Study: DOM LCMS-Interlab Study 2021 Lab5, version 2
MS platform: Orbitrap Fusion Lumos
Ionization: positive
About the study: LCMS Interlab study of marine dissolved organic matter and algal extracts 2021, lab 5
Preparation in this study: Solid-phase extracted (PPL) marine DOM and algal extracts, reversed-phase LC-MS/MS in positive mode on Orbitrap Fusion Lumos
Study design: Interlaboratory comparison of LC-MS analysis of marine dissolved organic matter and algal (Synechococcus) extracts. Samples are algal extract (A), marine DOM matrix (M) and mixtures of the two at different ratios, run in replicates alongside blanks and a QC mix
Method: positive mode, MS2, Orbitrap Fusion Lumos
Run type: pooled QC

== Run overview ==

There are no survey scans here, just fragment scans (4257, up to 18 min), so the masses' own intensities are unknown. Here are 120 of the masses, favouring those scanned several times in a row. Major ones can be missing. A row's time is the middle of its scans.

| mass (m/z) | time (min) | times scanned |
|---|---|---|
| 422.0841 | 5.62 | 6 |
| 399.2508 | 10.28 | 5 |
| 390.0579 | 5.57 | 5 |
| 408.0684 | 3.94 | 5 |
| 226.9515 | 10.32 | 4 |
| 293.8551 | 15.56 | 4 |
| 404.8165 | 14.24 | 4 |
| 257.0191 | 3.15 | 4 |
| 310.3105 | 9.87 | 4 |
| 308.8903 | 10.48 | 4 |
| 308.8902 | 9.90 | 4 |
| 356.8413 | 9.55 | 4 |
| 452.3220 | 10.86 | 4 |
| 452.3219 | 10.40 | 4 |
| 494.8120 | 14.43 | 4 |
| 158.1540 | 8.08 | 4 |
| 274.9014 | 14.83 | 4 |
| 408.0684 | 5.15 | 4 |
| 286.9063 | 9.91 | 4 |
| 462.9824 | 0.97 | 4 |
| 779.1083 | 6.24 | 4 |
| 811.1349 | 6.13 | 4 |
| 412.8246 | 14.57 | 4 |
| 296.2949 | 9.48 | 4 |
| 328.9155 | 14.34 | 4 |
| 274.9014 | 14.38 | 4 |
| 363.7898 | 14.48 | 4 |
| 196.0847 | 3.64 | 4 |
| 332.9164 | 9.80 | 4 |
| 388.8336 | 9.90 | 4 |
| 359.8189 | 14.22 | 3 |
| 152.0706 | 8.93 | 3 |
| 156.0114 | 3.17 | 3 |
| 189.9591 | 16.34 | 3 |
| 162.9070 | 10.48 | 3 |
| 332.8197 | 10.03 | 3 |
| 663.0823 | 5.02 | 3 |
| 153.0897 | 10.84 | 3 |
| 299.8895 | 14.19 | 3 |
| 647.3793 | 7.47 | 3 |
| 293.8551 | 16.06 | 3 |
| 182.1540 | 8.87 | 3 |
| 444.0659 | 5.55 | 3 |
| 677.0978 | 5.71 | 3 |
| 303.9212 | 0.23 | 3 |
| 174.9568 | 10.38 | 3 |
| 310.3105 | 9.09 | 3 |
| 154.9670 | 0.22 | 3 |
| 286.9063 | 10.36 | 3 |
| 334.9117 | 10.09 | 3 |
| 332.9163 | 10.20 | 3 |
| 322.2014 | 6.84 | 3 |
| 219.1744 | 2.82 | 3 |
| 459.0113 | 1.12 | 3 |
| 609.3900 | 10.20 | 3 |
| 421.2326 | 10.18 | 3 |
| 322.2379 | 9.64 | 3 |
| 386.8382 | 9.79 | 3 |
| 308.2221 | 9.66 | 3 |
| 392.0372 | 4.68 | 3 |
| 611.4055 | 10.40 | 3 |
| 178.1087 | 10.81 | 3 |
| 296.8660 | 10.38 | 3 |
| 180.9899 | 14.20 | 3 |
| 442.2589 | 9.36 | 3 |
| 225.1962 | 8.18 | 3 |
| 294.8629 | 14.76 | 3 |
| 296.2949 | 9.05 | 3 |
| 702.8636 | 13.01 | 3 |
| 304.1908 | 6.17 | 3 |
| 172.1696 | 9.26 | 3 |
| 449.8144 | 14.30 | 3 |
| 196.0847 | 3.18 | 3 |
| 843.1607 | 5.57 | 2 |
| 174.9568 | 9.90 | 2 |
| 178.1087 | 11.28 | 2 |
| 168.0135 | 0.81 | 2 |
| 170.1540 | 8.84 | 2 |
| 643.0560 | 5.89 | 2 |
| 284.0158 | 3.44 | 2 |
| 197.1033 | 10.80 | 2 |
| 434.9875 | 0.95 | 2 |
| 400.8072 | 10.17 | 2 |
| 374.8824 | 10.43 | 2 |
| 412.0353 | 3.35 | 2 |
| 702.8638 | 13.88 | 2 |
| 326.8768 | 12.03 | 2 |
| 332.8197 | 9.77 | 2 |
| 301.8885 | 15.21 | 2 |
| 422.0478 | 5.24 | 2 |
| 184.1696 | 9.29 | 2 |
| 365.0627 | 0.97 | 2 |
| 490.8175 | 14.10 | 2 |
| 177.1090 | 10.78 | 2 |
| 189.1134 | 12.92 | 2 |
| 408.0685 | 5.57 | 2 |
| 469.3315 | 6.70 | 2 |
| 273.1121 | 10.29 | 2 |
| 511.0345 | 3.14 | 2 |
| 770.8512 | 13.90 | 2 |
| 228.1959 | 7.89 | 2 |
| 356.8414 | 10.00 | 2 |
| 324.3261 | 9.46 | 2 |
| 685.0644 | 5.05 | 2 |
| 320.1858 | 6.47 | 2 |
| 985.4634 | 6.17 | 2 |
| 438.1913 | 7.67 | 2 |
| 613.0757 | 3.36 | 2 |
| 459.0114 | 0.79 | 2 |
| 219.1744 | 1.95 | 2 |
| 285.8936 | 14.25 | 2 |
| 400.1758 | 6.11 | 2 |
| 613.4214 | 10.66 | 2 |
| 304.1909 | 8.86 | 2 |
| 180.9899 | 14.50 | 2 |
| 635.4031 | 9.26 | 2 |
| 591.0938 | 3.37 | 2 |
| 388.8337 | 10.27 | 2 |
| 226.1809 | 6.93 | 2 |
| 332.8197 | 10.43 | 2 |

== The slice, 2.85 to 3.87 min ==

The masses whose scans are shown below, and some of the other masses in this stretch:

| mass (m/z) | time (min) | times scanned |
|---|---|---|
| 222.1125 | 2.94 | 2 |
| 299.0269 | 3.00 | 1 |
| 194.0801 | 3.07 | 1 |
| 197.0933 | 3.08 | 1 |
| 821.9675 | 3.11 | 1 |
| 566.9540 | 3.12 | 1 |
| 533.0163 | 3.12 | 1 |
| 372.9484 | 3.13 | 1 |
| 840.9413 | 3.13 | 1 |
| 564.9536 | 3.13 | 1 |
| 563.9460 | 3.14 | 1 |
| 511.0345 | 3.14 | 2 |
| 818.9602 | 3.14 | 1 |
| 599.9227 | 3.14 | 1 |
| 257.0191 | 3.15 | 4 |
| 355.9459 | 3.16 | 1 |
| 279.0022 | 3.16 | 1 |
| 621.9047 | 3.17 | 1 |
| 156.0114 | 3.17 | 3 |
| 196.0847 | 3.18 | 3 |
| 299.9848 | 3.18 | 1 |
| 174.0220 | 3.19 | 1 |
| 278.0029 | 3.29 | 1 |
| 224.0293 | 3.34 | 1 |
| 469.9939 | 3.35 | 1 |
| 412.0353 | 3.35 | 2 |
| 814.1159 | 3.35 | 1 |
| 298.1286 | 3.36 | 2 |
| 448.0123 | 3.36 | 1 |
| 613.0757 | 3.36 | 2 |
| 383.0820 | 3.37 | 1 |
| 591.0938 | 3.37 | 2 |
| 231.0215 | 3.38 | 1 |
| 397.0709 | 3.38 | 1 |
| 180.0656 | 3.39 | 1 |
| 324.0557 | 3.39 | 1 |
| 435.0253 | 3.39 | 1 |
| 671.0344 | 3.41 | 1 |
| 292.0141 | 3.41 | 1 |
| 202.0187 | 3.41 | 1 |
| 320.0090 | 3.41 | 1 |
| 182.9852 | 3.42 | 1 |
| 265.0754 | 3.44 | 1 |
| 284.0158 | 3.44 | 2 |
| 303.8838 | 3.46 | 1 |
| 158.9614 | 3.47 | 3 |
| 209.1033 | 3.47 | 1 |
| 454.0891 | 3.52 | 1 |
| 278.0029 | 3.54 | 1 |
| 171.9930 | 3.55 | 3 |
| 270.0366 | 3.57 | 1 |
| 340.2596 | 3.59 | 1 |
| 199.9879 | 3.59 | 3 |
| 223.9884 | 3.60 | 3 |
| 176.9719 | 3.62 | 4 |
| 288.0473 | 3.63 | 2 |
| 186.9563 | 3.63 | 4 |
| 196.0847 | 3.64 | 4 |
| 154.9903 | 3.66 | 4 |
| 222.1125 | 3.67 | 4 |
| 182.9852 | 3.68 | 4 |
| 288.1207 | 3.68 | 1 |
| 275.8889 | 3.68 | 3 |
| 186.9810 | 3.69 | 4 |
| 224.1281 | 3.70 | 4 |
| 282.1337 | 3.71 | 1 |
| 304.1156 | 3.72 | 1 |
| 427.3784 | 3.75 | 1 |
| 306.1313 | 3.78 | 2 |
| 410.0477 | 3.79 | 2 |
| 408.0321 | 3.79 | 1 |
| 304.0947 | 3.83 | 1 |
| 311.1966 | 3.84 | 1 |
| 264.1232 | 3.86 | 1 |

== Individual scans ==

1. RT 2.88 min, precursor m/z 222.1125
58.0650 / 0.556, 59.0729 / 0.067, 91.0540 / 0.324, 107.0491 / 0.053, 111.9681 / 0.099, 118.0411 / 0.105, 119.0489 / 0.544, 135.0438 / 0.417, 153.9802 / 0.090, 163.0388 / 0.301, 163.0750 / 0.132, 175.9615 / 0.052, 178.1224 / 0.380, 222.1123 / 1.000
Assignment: The ion is C12H16NO3+.
Peak formulas, by exact mass: 222.1123 C12H16NO3+ (precursor) | 178.1224 C11H16NO+ | 163.0750 C10H11O2+ | 163.0388 C9H7O3+ | 135.0438 C8H7O2+ | 119.0489 C8H7O+ | 118.0411 C8H6O+• | 107.0491 C7H7O+ | 91.0540 C7H7+ | 58.0650 C3H8N+

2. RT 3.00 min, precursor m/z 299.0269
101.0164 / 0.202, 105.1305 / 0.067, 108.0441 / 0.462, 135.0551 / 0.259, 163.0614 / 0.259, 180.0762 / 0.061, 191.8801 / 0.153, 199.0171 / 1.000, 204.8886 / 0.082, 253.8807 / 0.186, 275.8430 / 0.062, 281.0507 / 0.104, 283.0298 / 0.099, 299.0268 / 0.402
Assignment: Likely formula C10H10N4O3S2 ([M+H]+, ion C10H11N4O3S2+). Likely class: Benzene and substituted derivatives.
Chance of each structure for C10H10N4O3S2 [M+H]+: NC(=O)Nc1ccc(S(=O)(=O)Nc2nccs2)cc1 (in silico), p=0.20 | something else, p=0.80
Peak formulas, by exact mass: 299.0268 C10H11N4O3S2+ (precursor) | 199.0171 C7H7N2O3S+ | 180.0762 C8H10N3O2+ | 163.0614 C7H7N4O+ | 135.0551 C7H7N2O+ | 108.0441 C6H6NO+ | 101.0164 C3H5N2S+

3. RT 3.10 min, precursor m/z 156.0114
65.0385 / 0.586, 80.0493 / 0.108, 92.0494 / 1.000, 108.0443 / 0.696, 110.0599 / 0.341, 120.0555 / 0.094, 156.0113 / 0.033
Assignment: The ion is C6H6NO2S+. Likely class: Benzene and substituted derivatives.
Peak formulas, by exact mass: 156.0113 C6H6NO2S+ (precursor) | 108.0443 C6H6NO+ | 92.0494 C6H6N+ | 80.0493 C5H6N+ | 65.0385 C5H5+

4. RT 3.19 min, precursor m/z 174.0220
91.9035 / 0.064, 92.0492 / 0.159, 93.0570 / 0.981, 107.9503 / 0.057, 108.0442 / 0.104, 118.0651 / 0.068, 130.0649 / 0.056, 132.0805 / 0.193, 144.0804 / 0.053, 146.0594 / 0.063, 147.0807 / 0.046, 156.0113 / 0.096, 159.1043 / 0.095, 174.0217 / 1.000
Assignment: Tentatively Sulfanilic acid, Nc1ccc(S(=O)(=O)O)cc1 (C6H7NO3S, [M+H]+). Likely class: Benzene and substituted derivatives.
Chance of each structure for C6H7NO3S [M+H]+: Sulfanilic acid, Nc1ccc(S(=O)(=O)O)cc1, p=0.69 | Metanilic acid, Nc1cccc(S(=O)(=O)O)c1, p=0.11 | something else, p=0.20
Peak formulas, by exact mass: 174.0217 C6H8NO3S+ (precursor) | 156.0113 C6H6NO2S+ | 108.0442 C6H6NO+ | 93.0570 C6H7N+• | 92.0492 C6H6N+

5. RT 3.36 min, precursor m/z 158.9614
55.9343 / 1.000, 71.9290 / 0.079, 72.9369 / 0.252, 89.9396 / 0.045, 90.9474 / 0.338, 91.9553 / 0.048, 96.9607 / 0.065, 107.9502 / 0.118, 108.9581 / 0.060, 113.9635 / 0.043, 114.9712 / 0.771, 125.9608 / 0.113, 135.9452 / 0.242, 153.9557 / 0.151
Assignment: Likely salt cluster ion.

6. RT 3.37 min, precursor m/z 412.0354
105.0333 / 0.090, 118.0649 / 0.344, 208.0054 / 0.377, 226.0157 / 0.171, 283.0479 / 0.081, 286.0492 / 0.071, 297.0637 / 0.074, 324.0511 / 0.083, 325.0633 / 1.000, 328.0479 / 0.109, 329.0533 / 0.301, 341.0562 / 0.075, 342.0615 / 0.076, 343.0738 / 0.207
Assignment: Reads as iron adduct ion (FeC18H16N2O6+).

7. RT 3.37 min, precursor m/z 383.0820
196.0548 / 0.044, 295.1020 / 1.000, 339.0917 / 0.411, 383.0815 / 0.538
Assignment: Formula C13H18O13 ([M+H]+), rings plus double bonds: 5. No structure assigned.
Peak formulas, by exact mass: 383.0815 C13H19O13+ (precursor) | 339.0917 C12H19O11+ | 295.1020 C11H19O9+

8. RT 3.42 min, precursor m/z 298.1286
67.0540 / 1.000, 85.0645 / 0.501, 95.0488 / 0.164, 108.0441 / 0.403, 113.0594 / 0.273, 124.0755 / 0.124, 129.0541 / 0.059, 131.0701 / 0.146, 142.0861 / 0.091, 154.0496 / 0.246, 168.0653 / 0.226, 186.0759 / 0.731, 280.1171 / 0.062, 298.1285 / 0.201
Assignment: Likely formula C14H19NO6 ([M+H]+, ion C14H20NO6+).
Peak formulas, by exact mass: 298.1285 C14H20NO6+ (precursor) | 280.1171 C14H18NO5+ | 186.0759 C8H12NO4+ | 168.0653 C8H10NO3+ | 154.0496 C7H8NO3+ | 142.0861 C7H12NO2+ | 131.0701 C6H11O3+ | 129.0541 C6H9O3+ | 124.0755 C7H10NO+ | 113.0594 C6H9O2+ | 108.0441 C6H6NO+ | 95.0488 C6H7O+ | 85.0645 C5H9O+ | 67.0540 C5H7+

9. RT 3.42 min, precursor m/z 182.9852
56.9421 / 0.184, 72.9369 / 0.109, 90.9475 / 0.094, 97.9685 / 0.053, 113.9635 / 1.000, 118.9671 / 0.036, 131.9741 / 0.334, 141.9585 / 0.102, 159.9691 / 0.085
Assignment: Likely inorganic or metal-containing ion.

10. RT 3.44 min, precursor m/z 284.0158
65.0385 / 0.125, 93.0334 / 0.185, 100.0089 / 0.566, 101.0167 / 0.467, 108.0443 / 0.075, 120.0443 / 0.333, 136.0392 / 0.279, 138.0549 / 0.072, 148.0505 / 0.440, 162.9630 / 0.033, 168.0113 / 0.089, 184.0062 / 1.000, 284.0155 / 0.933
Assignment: [M+H]+ of C10H9N3O3S2, probably N-[4-(1,3-thiazol-2-ylsulfamoyl)phenyl]formamide, O=CNc1ccc(S(=O)(=O)Nc2nccs2)cc1. Likely class: Benzene and substituted derivatives.
Chance of each structure for C10H9N3O3S2 [M+H]+: N-[4-(1,3-thiazol-2-ylsulfamoyl)phenyl]formamide, O=CNc1ccc(S(=O)(=O)Nc2nccs2)cc1, p=0.74 | something else, p=0.26
Peak formulas, by exact mass: 284.0155 C10H10N3O3S2+ (precursor) | 184.0062 C7H6NO3S+ (piece *S(=O)(=O)c1ccc(NC=O)cc1) | 168.0113 C7H6NO2S+ | 148.0505 C7H6N3O+ | 138.0549 C7H8NO2+ | 136.0392 C7H6NO2+ | 120.0443 C7H6NO+ (piece *c1ccc(NC=O)cc1) | 108.0443 C6H6NO+ | 101.0167 C3H5N2S+ | 93.0334 C6H5O+ | 65.0385 C5H5+

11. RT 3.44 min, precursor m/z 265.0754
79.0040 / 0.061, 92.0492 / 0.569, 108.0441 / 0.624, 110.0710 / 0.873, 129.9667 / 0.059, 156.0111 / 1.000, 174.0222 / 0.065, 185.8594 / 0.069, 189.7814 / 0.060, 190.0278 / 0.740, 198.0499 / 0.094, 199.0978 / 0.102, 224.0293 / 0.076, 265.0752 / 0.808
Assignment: Neutral formula C11H12N4O2S ([M+H]+); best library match sulfamerazine, SMILES Cc1ccnc(NS(=O)(=O)c2ccc(N)cc2)n1. Ambiguous: Sulfaperin (Cc1cnc(NS(=O)(=O)c2ccc(N)cc2)nc1) fits too. Class: Benzenoids / Benzene and substituted derivatives.
Peak formulas, by exact mass: 265.0752 C11H13N4O2S+ (precursor) | 199.0978 C11H11N4+ | 156.0111 C6H6NO2S+ | 110.0710 C5H8N3+ | 108.0441 C6H6NO+ | 92.0492 C6H6N+

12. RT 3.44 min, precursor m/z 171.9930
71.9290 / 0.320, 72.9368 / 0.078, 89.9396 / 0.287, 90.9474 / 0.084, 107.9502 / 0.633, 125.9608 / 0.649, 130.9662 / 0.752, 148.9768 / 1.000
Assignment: Likely inorganic or metal-containing ion.

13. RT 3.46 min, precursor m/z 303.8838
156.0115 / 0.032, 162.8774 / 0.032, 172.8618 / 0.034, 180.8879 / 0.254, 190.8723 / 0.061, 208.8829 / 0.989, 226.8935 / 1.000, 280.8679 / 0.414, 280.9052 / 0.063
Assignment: Likely inorganic or metal-containing ion.

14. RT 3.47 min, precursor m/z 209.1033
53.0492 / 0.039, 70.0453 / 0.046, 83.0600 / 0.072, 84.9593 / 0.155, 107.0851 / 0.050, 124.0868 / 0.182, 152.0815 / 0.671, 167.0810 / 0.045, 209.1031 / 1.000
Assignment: Likely formula C9H12N4O2 ([M+H]+, ion C9H13N4O2+).
Chance of each structure for C9H12N4O2 [M+H]+: 8-methylcaffeine, Cc1nc2c(c(=O)n(C)c(=O)n2C)n1C, p=0.45 | something else, p=0.55
Peak formulas, by exact mass: 209.1031 C9H13N4O2+ (precursor) | 167.0810 C8H11N2O2+ | 152.0815 C7H10N3O+ | 124.0868 C6H10N3+ | 83.0600 C4H7N2+

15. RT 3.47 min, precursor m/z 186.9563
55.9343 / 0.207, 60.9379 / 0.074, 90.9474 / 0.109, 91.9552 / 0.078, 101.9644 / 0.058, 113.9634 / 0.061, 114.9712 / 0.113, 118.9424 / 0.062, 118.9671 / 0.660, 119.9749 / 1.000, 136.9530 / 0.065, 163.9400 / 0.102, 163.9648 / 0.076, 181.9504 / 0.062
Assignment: Likely inorganic or metal-containing ion.

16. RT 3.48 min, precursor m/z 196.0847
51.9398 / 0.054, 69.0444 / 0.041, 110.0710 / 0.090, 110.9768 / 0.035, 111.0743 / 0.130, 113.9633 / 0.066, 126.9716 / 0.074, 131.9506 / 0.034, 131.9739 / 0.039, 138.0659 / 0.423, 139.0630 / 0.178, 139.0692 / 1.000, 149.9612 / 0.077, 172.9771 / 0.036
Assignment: No confident match or formula.

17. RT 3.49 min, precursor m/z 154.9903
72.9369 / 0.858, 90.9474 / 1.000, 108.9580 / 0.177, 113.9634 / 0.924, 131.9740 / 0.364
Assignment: Likely inorganic or metal-containing ion.

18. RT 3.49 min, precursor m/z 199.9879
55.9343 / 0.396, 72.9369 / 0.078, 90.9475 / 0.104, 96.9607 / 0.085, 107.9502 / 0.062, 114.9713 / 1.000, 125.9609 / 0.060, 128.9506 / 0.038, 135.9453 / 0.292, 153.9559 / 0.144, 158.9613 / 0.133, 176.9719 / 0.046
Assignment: Likely inorganic or metal-containing ion.

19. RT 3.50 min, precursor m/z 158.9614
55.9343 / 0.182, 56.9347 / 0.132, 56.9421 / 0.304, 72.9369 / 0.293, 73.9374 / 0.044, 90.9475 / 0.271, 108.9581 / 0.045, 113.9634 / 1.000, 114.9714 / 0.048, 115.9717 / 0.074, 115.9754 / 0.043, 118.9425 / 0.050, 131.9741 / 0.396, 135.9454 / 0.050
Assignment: Likely salt cluster ion.

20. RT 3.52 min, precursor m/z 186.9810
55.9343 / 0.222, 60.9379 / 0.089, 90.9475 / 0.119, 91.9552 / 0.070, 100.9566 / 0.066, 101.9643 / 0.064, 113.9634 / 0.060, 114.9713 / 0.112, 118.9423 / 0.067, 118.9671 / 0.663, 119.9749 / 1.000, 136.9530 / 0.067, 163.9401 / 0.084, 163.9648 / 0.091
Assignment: Likely inorganic or metal-containing ion.

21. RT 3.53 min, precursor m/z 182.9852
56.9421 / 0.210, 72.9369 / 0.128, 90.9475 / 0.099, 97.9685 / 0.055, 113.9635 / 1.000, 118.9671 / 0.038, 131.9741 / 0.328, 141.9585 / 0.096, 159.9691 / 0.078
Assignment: Likely inorganic or metal-containing ion.

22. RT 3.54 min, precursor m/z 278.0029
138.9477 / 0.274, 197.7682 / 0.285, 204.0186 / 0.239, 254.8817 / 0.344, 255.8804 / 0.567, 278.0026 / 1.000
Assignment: The ion is C9H9N3NaO2S2+. Another ion of the same compound would help confirm this.

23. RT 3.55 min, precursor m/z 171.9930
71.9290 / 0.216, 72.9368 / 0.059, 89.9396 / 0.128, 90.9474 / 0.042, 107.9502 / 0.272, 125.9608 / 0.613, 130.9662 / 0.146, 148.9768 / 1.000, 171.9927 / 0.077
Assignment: Likely inorganic or metal-containing ion.

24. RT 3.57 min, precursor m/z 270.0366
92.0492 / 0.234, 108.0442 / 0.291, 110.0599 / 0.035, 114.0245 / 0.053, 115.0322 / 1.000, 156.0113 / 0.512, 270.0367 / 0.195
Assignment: Likely formula C10H11N3O2S2 ([M+H]+, ion C10H12N3O2S2+). Likely class: Benzene and substituted derivatives.
Chance of each structure for C10H11N3O2S2 [M+H]+: Sulfasomizole, Cc1cc(NS(=O)(=O)c2ccc(N)cc2)sn1, p=0.22 | Sulfamethylthiazole, Cc1csc(NS(=O)(=O)c2ccc(N)cc2)n1, p=0.09 | 4-amino-N-(5-methyl-1,3-thiazol-2-yl)benzenesulfonamide, Cc1cnc(NS(=O)(=O)c2ccc(N)cc2)s1, p=0.04 | something else, p=0.65
Peak formulas, by exact mass: 270.0367 C10H12N3O2S2+ (precursor) | 156.0113 C6H6NO2S+ | 115.0322 C4H7N2S+ | 108.0442 C6H6NO+ | 92.0492 C6H6N+

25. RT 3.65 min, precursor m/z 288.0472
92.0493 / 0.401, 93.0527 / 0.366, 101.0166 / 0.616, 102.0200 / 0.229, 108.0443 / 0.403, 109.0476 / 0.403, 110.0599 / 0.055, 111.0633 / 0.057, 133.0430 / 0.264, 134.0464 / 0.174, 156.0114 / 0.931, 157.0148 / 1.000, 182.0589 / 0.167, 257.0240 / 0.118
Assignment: Likely formula C10H13N3O3S2 ([M+H]+, ion C10H14N3O3S2+). Likely class: Benzene and substituted derivatives.
Peak formulas, by exact mass: 156.0114 C6H6NO2S+ | 134.0464 C7H6N2O+• | 133.0430 C4H9N2OS+ | 110.0599 C6H8NO+ | 108.0443 C6H6NO+ | 101.0166 C3H5N2S+ | 92.0493 C6H6N+

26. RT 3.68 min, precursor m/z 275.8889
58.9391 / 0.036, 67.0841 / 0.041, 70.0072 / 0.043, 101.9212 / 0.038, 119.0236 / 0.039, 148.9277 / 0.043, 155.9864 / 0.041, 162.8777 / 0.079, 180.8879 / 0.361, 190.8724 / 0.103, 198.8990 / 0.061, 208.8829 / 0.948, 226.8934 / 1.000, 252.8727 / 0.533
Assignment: Likely inorganic or metal-containing ion.

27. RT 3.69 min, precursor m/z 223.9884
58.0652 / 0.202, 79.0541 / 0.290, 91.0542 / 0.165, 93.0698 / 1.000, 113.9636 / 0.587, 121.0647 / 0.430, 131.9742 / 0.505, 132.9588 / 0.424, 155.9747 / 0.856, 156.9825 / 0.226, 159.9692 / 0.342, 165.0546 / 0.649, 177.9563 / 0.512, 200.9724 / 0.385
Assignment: Likely inorganic or metal-containing ion.

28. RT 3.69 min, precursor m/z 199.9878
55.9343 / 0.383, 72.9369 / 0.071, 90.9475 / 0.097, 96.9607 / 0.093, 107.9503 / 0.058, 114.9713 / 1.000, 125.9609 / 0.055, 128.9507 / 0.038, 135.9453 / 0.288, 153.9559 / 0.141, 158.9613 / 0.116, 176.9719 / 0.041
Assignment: Likely inorganic or metal-containing ion.

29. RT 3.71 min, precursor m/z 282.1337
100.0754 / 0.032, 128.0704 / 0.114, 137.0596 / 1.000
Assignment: The ion is C14H20NO5+. Likely class: Phenols.
Peak formulas, by exact mass: 137.0596 C8H9O2+ | 128.0704 C6H10NO2+

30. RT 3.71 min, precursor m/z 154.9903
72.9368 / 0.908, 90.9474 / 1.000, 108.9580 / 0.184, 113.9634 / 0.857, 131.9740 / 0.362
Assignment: Likely inorganic or metal-containing ion.

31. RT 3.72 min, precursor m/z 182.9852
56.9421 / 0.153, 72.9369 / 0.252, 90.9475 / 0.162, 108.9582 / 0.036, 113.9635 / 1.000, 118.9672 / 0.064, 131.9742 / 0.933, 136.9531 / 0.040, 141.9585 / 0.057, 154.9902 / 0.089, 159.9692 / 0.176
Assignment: Likely inorganic or metal-containing ion.

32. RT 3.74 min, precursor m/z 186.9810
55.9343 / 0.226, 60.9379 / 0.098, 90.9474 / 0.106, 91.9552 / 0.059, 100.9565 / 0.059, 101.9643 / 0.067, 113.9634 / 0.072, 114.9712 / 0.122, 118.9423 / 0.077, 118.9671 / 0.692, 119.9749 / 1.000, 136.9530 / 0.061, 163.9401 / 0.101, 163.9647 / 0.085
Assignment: Likely inorganic or metal-containing ion.

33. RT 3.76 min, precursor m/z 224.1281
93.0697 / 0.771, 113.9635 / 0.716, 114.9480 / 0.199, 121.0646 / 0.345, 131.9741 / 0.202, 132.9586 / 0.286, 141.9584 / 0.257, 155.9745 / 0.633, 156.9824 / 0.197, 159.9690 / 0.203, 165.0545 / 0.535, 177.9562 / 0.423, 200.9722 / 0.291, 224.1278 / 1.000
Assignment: Best ion formula, uncertain: C12H18NO3+. Much of the strong signal is not assigned to this ion.

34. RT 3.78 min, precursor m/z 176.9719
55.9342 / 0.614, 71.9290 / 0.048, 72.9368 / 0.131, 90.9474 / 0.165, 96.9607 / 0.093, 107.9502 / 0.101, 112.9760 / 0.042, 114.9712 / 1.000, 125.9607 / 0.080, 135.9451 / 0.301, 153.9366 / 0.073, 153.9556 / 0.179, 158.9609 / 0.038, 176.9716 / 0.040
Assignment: Likely inorganic or metal-containing ion.

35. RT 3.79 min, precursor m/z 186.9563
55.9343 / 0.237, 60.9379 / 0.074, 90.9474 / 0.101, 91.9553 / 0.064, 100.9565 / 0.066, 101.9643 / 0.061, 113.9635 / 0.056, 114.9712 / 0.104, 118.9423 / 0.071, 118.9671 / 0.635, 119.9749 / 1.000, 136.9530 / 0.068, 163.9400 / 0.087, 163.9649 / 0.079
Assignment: Likely inorganic or metal-containing ion.

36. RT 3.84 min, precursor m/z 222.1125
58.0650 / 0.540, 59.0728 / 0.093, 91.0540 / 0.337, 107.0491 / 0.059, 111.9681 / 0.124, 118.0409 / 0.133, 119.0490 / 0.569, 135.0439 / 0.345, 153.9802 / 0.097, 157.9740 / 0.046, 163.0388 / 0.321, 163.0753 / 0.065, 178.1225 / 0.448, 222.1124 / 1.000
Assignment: The ion is C12H16NO3+.
Peak formulas, by exact mass: 222.1124 C12H16NO3+ (precursor) | 178.1225 C11H16NO+ | 163.0753 C10H11O2+ | 163.0388 C9H7O3+ | 135.0439 C8H7O2+ | 119.0490 C8H7O+ | 118.0409 C8H6O+• | 107.0491 C7H7O+ | 91.0540 C7H7+ | 58.0650 C3H8N+

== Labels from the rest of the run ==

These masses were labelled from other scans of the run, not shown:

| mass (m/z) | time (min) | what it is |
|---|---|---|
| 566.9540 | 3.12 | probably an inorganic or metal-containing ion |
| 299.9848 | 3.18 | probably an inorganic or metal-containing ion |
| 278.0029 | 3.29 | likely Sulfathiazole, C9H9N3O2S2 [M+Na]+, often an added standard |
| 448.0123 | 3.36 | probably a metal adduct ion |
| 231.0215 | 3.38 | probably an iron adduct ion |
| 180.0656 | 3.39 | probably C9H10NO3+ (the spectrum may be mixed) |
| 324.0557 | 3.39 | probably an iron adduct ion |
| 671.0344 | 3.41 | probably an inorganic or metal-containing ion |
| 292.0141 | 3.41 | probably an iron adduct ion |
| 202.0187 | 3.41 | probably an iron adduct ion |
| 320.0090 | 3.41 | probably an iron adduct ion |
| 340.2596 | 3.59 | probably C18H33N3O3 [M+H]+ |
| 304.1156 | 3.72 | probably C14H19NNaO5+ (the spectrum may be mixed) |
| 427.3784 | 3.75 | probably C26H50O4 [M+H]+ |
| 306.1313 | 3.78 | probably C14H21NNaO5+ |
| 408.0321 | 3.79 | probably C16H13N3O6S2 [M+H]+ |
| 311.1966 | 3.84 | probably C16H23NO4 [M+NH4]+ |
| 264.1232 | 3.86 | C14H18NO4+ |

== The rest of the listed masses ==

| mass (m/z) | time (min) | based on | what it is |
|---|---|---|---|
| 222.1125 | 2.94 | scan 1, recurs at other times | C12H16NO3+ (perhaps background, or a peak's tail) |
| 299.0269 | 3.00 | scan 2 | probably C10H10N4O3S2 [M+H]+ |
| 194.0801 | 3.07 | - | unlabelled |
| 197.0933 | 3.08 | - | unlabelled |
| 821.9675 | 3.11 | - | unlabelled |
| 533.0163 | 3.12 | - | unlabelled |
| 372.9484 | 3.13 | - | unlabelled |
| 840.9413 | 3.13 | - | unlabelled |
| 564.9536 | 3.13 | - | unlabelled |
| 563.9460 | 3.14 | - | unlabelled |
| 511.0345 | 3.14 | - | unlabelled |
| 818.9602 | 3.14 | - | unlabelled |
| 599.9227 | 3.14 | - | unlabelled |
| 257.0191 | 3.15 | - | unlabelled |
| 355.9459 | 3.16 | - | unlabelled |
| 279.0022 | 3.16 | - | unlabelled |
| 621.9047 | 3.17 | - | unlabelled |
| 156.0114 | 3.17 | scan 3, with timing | probably [M+H-H2O]+ of the molecule that gives 174.0220 (tentatively Sulfanilic acid), usually a lab contaminant |
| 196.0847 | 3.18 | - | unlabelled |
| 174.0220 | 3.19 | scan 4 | tentatively Sulfanilic acid, C6H7NO3S [M+H]+, usually a lab contaminant |
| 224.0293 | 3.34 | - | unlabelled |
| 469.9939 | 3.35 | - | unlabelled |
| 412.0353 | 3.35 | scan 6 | probably an iron adduct ion |
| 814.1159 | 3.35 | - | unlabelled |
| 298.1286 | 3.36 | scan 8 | probably C14H19NO6 [M+H]+ |
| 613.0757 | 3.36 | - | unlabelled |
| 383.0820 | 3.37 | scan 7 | probably C13H18O13 [M+H]+ |
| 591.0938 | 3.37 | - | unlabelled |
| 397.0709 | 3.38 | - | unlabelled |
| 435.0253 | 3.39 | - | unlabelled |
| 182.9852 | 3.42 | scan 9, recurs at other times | probably an inorganic or metal-containing ion (perhaps background, or a peak's tail) |
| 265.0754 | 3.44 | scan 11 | putatively sulfamerazine or an isomer, C11H12N4O2S [M+H]+ |
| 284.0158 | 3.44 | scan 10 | likely N-[4-(1,3-thiazol-2-ylsulfamoyl)phenyl]formamide, C10H9N3O3S2 [M+H]+ |
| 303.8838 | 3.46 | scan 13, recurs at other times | probably an inorganic or metal-containing ion (perhaps background, or a peak's tail) |
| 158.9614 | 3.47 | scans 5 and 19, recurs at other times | probably a salt cluster ion (perhaps background, or a peak's tail) |
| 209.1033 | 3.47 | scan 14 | probably C9H12N4O2 [M+H]+ |
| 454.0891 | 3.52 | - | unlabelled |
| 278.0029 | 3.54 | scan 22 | probably C9H9N3NaO2S2+ |
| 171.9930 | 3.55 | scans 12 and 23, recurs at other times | probably an inorganic or metal-containing ion (perhaps background, or a peak's tail) |
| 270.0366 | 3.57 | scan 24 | probably C10H11N3O2S2 [M+H]+ |
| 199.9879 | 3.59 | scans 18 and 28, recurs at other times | probably an inorganic or metal-containing ion (perhaps background, or a peak's tail) |
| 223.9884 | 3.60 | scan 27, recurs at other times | probably an inorganic or metal-containing ion (perhaps background, or a peak's tail) |
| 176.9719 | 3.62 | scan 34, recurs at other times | probably an inorganic or metal-containing ion (perhaps background, or a peak's tail) |
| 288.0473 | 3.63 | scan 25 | probably C10H13N3O3S2 [M+H]+ |
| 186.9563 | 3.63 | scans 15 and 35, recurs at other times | probably an inorganic or metal-containing ion (perhaps background, or a peak's tail) |
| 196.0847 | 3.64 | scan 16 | unlabelled |
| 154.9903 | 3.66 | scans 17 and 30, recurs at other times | probably an inorganic or metal-containing ion (perhaps background, or a peak's tail) |
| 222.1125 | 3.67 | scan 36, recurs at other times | C12H16NO3+ (perhaps background, or a peak's tail) |
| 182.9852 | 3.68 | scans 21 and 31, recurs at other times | probably an inorganic or metal-containing ion (perhaps background, or a peak's tail) |
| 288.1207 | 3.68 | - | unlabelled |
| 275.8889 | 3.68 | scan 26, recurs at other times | probably an inorganic or metal-containing ion (perhaps background, or a peak's tail) |
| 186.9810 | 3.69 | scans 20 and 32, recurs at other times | probably an inorganic or metal-containing ion (perhaps background, or a peak's tail) |
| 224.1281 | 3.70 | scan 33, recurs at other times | tentatively C12H18NO3+ (the spectrum may be mixed) (perhaps background, or a peak's tail) |
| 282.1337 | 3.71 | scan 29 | C14H20NO5+ |
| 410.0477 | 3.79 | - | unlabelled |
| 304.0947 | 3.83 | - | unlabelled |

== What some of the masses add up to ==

- At 3.19 min, 2 masses probably come from one molecule, tentatively Sulfanilic acid (C6H7NO3S), usually a lab contaminant: 174.0220 [M+H]+ and 156.0114 [M+H-H2O]+.